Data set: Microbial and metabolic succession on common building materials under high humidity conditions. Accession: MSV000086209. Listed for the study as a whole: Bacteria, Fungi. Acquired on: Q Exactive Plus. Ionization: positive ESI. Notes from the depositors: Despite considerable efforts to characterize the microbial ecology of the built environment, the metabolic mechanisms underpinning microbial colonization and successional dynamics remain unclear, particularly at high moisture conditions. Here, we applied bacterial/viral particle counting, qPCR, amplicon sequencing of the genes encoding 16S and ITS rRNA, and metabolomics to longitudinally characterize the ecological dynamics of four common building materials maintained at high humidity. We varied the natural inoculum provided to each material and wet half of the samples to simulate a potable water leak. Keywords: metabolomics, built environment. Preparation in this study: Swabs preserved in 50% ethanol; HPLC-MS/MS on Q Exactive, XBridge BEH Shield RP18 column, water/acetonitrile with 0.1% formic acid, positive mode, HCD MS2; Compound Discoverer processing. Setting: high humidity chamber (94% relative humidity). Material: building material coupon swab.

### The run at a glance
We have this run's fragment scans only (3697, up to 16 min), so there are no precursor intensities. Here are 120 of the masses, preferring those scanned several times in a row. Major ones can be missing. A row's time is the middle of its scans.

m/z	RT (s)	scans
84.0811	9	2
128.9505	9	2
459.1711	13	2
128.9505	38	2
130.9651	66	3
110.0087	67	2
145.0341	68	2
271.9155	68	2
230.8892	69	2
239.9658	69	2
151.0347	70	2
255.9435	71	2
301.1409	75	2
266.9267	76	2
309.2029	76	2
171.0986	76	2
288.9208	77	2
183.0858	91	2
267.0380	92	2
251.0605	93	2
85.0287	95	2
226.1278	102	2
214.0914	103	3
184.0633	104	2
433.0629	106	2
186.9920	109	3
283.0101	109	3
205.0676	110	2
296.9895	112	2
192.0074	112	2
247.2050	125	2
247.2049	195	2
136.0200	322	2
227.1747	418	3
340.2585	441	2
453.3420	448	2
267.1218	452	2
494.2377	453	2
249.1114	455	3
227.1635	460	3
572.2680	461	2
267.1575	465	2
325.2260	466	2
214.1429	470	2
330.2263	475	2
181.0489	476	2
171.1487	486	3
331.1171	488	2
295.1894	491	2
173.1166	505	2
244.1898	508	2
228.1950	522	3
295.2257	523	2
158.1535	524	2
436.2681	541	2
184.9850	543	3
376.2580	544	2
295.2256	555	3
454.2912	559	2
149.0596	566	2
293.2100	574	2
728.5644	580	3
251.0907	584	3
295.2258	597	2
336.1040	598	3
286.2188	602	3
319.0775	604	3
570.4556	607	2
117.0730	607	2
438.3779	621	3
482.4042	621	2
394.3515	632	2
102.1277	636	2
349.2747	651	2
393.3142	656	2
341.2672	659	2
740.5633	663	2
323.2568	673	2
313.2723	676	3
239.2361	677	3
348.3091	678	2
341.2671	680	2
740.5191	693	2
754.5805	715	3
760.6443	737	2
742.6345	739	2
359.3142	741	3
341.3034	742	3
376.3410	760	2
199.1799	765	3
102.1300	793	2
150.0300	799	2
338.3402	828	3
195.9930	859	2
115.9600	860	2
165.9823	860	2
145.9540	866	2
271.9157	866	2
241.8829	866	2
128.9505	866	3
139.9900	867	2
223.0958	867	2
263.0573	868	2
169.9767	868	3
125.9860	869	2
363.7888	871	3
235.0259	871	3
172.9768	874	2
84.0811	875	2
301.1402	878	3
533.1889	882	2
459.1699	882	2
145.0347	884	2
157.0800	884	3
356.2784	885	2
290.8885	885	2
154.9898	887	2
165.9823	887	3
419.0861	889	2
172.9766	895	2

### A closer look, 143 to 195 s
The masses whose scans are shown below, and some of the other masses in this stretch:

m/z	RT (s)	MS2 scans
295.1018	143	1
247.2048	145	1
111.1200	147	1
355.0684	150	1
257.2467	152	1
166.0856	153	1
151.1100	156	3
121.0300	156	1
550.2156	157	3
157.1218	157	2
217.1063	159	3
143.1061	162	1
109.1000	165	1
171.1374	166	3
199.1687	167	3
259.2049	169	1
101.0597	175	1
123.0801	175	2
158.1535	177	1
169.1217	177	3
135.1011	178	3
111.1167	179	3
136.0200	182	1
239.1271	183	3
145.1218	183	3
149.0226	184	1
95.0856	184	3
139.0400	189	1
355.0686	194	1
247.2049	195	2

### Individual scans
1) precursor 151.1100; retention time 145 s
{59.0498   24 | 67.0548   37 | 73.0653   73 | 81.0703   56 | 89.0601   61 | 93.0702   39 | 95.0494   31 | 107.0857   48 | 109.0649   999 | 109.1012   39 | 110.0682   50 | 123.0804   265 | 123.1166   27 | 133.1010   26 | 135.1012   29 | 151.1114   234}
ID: Likely formula C10H14O ([M+H]+, ion C10H15O+). Estimated probability 0.79.
Structure candidates for C10H14O [M+H]+, most likely first: 2-Methyl-5-(prop-1-en-2-yl)cyclohex-3-enone, C=C(C)C1C=CC(C)C(=O)C1, p=43%; 1s-(-)-Verbenone, CC1=CC(=O)C2CC1C2(C)C, p=9%; Carvone, C=C(C)C1CC=C(C)C(=O)C1, p=4%; something else, p=44%
Annotated peaks: 151.1114 C10H15O+ (precursor); 123.0804 C8H11O+ loss of C2H4; 109.0649 C7H9O+ loss of C3H6; 107.0857 C8H11+ loss of C2H4O; 81.0703 C6H9+ loss of C4H6O; 73.0653 C4H9O+ loss of C6H6

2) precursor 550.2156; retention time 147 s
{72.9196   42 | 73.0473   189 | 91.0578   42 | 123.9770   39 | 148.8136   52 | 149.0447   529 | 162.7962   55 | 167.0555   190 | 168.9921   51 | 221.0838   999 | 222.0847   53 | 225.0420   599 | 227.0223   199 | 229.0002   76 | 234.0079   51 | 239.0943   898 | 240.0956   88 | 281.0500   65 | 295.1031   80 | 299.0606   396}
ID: Likely siloxane background ion. Estimated probability 0.95.

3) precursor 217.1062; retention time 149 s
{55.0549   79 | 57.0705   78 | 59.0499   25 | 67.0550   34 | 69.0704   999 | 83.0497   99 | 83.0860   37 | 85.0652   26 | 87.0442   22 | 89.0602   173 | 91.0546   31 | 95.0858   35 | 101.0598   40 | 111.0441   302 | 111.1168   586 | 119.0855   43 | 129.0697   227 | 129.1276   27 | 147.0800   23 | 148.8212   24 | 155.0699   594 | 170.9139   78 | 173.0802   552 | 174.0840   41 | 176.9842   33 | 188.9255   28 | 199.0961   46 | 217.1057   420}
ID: Likely formula C10H16O5 ([M+H]+, ion C10H17O5+). Estimated probability 0.86.
Annotated peaks: 217.1057 C10H17O5+ (precursor); 199.0961 C10H15O4+ loss of H2O; 173.0802 C8H13O4+ loss of C2H4O; 155.0699 C8H11O3+ loss of C2H6O2; 119.0855 C9H11+; 111.1168 C8H15+; 111.0441 C6H7O2+; 89.0602 C4H9O2+; 83.0497 C5H7O+; 69.0704 C5H9+; 57.0705 C4H9+; 55.0549 C4H7+

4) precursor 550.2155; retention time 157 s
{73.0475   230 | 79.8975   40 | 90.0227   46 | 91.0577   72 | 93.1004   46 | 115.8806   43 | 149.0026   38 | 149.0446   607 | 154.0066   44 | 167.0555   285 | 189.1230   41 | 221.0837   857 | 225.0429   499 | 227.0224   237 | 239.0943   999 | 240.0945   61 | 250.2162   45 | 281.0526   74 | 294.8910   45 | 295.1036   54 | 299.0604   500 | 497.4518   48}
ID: Likely siloxane background ion. Estimated probability 0.95.

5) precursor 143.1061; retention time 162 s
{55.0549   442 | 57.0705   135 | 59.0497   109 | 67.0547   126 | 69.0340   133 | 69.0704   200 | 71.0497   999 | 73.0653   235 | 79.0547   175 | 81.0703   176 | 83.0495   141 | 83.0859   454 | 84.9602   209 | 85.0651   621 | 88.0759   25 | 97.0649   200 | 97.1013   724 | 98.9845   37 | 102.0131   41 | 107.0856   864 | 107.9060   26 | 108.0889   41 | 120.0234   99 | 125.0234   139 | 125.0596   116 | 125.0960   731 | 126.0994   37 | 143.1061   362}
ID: Likely formula C8H14O2 ([M+H]+, ion C8H15O2+). Estimated probability 0.88.
Annotated peaks: 143.1061 C8H15O2+ (precursor); 125.0960 C8H13O+ loss of H2O; 107.0856 C8H11+ loss of 2 H2O; 97.1013 C7H13+ loss of CH2O2; 97.0649 C6H9O+ loss of C2H6O; 85.0651 C5H9O+ loss of C3H6O; 83.0859 C6H11+ loss of C2H4O2; 83.0495 C5H7O+ loss of C3H8O; 81.0703 C6H9+ loss of C2H6O2; 79.0547 C6H7+; 73.0653 C4H9O+ loss of C4H6O; 71.0497 C4H7O+ loss of C4H8O; 69.0704 C5H9+ loss of C3H6O2; 69.0340 C4H5O+ loss of C4H10O; 67.0547 C5H7+ loss of C3H8O2; 59.0497 C3H7O+ loss of C5H8O; 57.0705 C4H9+ loss of C4H6O2; 55.0549 C4H7+ loss of C4H8O2

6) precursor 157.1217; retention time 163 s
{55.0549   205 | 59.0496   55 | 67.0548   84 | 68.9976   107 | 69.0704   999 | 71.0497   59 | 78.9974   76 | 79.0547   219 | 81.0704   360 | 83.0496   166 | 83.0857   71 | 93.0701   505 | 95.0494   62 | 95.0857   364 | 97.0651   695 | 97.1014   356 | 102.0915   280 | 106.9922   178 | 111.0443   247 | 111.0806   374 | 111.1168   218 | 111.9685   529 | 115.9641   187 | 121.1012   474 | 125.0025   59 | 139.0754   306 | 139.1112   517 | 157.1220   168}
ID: Likely formula C9H16O2 ([M+H]+, ion C9H17O2+). Estimated probability 0.97.
Structure candidates for C9H16O2 [M+H]+, most likely first: Delta-nonalactone, CCCCC1CCCC(=O)O1, p=11%; Hept-trans-2-en-1-yl acetate, CCCCC=CCOC(C)=O, p=7%; Allyl hexanoate, C=CCOC(=O)CCCCC, p=7%; hex-2-en-1-yl propanoate, CCCC=CCOC(=O)CC, p=4%; something else, p=71%
Annotated peaks: 157.1220 C9H17O2+ (precursor); 139.1112 C9H15O+ loss of H2O; 121.1012 C9H13+ loss of 2 H2O; 111.1168 C8H15+ loss of CH2O2; 111.0806 C7H11O+ loss of C2H6O; 97.1014 C7H13+ loss of C2H4O2; 97.0651 C6H9O+ loss of C3H8O; 95.0857 C7H11+ loss of C2H6O2; 95.0494 C6H7O+; 93.0701 C7H9+; 83.0857 C6H11+ loss of C3H6O2; 83.0496 C5H7O+ loss of C4H10O; 81.0704 C6H9+ loss of C3H8O2; 79.0547 C6H7+; 71.0497 C4H7O+ loss of C5H10O; 69.0704 C5H9+ loss of C4H8O2; 67.0548 C5H7+ loss of C4H10O2; 59.0496 C3H7O+ loss of C6H10O; 55.0549 C4H7+

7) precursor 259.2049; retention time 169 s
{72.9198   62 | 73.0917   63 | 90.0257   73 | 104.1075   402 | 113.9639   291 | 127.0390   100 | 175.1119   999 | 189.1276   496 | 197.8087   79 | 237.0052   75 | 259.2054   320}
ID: Likely formula C18H26O ([M+H]+, ion C18H27O+). Estimated probability 0.73.
Annotated peaks: 259.2054 C18H27O+ (precursor); 189.1276 C13H17O+ loss of C5H10; 175.1119 C12H15O+ loss of C6H12

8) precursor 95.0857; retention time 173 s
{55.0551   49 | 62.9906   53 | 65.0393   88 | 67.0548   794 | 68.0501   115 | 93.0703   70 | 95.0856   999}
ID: Ion formula C7H11+; adduct and structure open. Estimated probability 1.00.
Annotated peaks: 95.0856 C7H11+ (precursor); 67.0548 C5H7+ loss of C2H4; 65.0393 C5H5+ loss of C2H6; 55.0551 C4H7+ loss of C3H4

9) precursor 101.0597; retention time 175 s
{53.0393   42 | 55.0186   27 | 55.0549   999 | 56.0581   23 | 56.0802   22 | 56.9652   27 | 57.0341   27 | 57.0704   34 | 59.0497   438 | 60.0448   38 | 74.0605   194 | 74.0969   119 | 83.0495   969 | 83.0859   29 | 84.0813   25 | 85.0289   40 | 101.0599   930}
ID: Likely formula C5H8O2 ([M+H]+, ion C5H9O2+). Estimated probability 0.99.
Structure candidates for C5H8O2 [M+H]+, most likely first: Acetylacetone, CC(=O)CC(C)=O, p=35%; 4-Oxopentanal, CC(=O)CCC=O, p=10%; Glutaraldehyde, O=CCCCC=O, p=9%; something else, p=46%
Annotated peaks: 101.0599 C5H9O2+ (precursor); 85.0289 C4H5O2+ loss of CH4; 83.0495 C5H7O+ loss of H2O; 59.0497 C3H7O+ loss of C2H2O; 55.0549 C4H7+ loss of CH2O2; 53.0393 C4H5+ loss of CH4O2

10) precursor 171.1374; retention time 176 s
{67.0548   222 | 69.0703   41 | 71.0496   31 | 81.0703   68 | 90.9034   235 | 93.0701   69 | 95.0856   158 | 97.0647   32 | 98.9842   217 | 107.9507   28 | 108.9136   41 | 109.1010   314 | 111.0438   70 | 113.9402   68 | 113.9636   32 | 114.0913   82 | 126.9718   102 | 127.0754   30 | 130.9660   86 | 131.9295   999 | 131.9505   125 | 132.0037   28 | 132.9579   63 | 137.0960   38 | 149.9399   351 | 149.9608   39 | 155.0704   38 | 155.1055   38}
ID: Likely formula C10H18O2 ([M+H]+, ion C10H19O2+). Some main peaks are unassigned, so the spectrum may be mixed.

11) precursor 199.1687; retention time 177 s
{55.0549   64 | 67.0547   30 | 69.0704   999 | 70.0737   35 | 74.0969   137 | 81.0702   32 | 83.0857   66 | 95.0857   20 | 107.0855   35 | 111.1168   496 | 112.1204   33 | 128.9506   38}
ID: Likely formula C12H22O2 ([M+H]+, ion C12H23O2+). Estimated probability 0.90.
Annotated peaks: 111.1168 C8H15+ loss of C4H8O2; 83.0857 C6H11+; 69.0704 C5H9+; 55.0549 C4H7+

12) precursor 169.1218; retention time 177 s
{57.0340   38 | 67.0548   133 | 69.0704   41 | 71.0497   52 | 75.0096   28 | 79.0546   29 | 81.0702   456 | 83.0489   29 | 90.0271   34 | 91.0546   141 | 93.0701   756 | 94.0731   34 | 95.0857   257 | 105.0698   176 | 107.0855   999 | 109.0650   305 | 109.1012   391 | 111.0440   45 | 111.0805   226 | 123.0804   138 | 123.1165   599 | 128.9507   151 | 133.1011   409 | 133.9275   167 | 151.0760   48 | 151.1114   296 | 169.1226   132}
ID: Likely formula C10H16O2 ([M+H]+, ion C10H17O2+). Estimated probability 0.95.
Annotated peaks: 169.1226 C10H17O2+ (precursor); 151.1114 C10H15O+ loss of H2O; 133.1011 C10H13+ loss of 2 H2O; 123.1165 C9H15+ loss of CH2O2; 123.0804 C8H11O+ loss of C2H6O; 111.0805 C7H11O+ loss of C3H6O; 111.0440 C6H7O2+ loss of C4H10; 109.1012 C8H13+ loss of C2H4O2; 109.0650 C7H9O+ loss of C3H8O; 107.0855 C8H11+ loss of C2H6O2; 105.0698 C8H9+; 95.0857 C7H11+ loss of C3H6O2; 93.0701 C7H9+ loss of C3H8O2; 91.0546 C7H7+; 81.0702 C6H9+ loss of C4H8O2; 71.0497 C4H7O+ loss of C6H10O; 69.0704 C5H9+; 67.0548 C5H7+

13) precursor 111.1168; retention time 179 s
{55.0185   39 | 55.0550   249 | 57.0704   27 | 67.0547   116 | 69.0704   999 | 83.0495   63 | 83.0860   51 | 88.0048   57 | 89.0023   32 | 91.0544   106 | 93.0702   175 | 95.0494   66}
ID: Ion formula C8H15+; adduct and structure open. Estimated probability 1.00.
Annotated peaks: 83.0860 C6H11+ loss of C2H4; 69.0704 C5H9+ loss of C3H6; 67.0547 C5H7+ loss of C3H8; 55.0550 C4H7+ loss of C4H8

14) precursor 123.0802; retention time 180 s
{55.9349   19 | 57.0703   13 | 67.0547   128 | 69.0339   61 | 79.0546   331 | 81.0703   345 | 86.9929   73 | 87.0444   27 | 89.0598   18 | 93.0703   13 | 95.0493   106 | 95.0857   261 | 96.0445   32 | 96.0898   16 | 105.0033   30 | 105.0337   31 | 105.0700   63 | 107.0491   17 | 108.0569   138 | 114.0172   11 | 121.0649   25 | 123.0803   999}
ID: Ion formula C8H11O+; adduct and structure open. Estimated probability 1.00.
Annotated peaks: 123.0803 C8H11O+ (precursor); 108.0569 C7H8O+•; 107.0491 C7H7O+ loss of CH4; 105.0700 C8H9+ loss of H2O; 95.0857 C7H11+ loss of CO; 95.0493 C6H7O+ loss of C2H4; 81.0703 C6H9+ loss of C2H2O; 79.0546 C6H7+ loss of C2H4O; 69.0339 C4H5O+ loss of C4H6; 67.0547 C5H7+ loss of C3H4O

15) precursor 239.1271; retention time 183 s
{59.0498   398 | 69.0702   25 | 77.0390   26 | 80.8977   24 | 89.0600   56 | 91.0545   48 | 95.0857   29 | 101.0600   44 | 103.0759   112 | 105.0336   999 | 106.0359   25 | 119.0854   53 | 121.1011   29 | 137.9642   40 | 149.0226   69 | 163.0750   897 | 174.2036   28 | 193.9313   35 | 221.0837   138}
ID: Likely formula C13H18O4 ([M+H]+, ion C13H19O4+). Estimated probability 0.98.
Structure candidates for C13H18O4 [M+H]+, most likely first: 2-[2-(2-methoxyethoxy)ethoxy]-1-phenylethanone, COCCOCCOCC(=O)c1ccccc1, p=14%; 1-(2-hydroxypropoxy)propan-2-yl benzoate, CC(O)COCC(C)OC(=O)c1ccccc1, p=9%; something else, p=77%
Annotated peaks: 163.0750 C10H11O2+ loss of C3H8O2; 119.0854 C9H11+; 105.0336 C7H5O+; 103.0759 C5H11O2+; 101.0600 C5H9O2+; 91.0545 C7H7+; 89.0600 C4H9O2+; 59.0498 C3H7O+

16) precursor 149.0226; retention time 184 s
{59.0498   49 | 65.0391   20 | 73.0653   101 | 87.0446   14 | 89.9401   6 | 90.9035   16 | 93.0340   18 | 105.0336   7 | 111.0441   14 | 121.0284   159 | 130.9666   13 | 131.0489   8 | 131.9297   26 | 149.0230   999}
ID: Ion formula C8H5O3+; adduct and structure open. May be an in-source fragment. Estimated probability 1.00.
Annotated peaks: 149.0230 C8H5O3+ (precursor); 121.0284 C7H5O2+ loss of CO; 105.0336 C7H5O+ loss of CO2; 93.0340 C6H5O+ loss of C2O2; 65.0391 C5H5+ loss of C3O3

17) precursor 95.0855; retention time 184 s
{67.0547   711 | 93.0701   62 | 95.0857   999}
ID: Ion formula C7H11+; adduct and structure open. Estimated probability 0.90.
Annotated peaks: 95.0857 C7H11+ (precursor); 67.0547 C5H7+ loss of C2H4

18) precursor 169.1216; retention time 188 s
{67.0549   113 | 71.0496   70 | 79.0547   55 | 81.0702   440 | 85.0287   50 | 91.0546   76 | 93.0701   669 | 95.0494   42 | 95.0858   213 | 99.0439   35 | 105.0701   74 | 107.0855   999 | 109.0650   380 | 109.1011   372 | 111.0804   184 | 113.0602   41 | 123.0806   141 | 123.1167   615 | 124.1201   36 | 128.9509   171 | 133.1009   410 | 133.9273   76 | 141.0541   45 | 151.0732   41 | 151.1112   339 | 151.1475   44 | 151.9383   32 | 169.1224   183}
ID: Likely formula C10H16O2 ([M+H]+, ion C10H17O2+). Estimated probability 0.95.
Annotated peaks: 169.1224 C10H17O2+ (precursor); 151.1112 C10H15O+ loss of H2O; 133.1009 C10H13+ loss of 2 H2O; 123.1167 C9H15+ loss of CH2O2; 123.0806 C8H11O+ loss of C2H6O; 113.0602 C6H9O2+ loss of C4H8; 111.0804 C7H11O+ loss of C3H6O; 109.1011 C8H13+ loss of C2H4O2; 109.0650 C7H9O+ loss of C3H8O; 107.0855 C8H11+ loss of C2H6O2; 105.0701 C8H9+; 95.0858 C7H11+ loss of C3H6O2; 95.0494 C6H7O+ loss of C4H10O; 93.0701 C7H9+ loss of C3H8O2; 91.0546 C7H7+; 85.0287 C4H5O2+ loss of C6H12; 81.0702 C6H9+ loss of C4H8O2; 79.0547 C6H7+ loss of C4H10O2; 71.0496 C4H7O+ loss of C6H10O; 67.0549 C5H7+

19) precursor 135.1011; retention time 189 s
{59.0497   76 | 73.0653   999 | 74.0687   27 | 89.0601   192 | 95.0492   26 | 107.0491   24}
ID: Ion formula C6H15O3+; adduct and structure open. Estimated probability 1.00.
Annotated peaks: 89.0601 C4H9O2+ loss of C2H6O; 73.0653 C4H9O+ loss of C2H6O2; 59.0497 C3H7O+ loss of C3H8O2

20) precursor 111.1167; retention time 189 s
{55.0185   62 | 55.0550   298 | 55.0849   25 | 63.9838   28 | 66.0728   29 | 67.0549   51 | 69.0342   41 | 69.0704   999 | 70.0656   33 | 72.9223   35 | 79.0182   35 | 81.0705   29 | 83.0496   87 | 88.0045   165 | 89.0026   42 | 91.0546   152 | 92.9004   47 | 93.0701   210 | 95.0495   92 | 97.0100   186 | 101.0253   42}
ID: Ion formula C8H15+; adduct and structure open. Estimated probability 1.00.
Annotated peaks: 69.0704 C5H9+ loss of C3H6; 67.0549 C5H7+ loss of C3H8; 55.0550 C4H7+ loss of C4H8

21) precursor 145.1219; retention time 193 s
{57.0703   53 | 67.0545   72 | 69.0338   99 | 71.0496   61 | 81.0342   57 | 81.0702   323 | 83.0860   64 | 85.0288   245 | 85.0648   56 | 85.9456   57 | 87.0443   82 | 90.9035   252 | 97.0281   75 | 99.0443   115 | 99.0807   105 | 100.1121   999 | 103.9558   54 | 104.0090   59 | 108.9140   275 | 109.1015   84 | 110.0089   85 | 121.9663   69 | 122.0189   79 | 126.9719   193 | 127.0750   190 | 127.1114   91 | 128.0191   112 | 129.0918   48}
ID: Likely formula C8H16O2 ([M+H]+, ion C8H17O2+). Some main peaks are unassigned, so the spectrum may be mixed.

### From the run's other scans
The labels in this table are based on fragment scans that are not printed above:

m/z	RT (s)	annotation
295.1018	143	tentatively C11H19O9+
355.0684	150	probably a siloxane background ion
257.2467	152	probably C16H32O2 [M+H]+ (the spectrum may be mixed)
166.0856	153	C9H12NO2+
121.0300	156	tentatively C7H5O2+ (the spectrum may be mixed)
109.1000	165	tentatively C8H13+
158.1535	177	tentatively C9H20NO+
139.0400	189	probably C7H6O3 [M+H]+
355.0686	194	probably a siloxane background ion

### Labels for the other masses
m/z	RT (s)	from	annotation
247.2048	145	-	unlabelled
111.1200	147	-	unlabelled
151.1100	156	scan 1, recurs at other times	probably C10H14O [M+H]+ (perhaps background, or a peak's tail)
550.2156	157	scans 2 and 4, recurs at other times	probably a siloxane background ion (perhaps background, or a peak's tail)
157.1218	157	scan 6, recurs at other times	probably C9H16O2 [M+H]+ (perhaps background, or a peak's tail)
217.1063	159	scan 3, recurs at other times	probably C10H16O5 [M+H]+ (perhaps background, or a peak's tail)
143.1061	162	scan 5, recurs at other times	probably C8H14O2 [M+H]+ (perhaps background, or a peak's tail)
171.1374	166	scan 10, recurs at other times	probably C10H18O2 [M+H]+ (the spectrum may be mixed) (perhaps background, or a peak's tail)
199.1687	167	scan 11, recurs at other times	probably C12H22O2 [M+H]+ (perhaps background, or a peak's tail)
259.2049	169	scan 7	probably C18H26O [M+H]+
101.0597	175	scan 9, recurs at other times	probably C5H8O2 [M+H]+ (perhaps background, or a peak's tail)
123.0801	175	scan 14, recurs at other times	C8H11O+ (perhaps background, or a peak's tail)
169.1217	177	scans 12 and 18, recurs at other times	probably C10H16O2 [M+H]+ (perhaps background, or a peak's tail)
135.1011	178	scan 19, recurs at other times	C6H15O3+ (perhaps background, or a peak's tail)
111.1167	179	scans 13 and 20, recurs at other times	C8H15+ (perhaps background, or a peak's tail)
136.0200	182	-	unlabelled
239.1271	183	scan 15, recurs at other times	probably C13H18O4 [M+H]+ (perhaps background, or a peak's tail)
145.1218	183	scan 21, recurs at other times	probably C8H16O2 [M+H]+ (the spectrum may be mixed) (perhaps background, or a peak's tail)
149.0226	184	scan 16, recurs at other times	C8H5O3+ (perhaps background, or a peak's tail)
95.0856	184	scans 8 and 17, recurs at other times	C7H11+ (perhaps background, or a peak's tail)
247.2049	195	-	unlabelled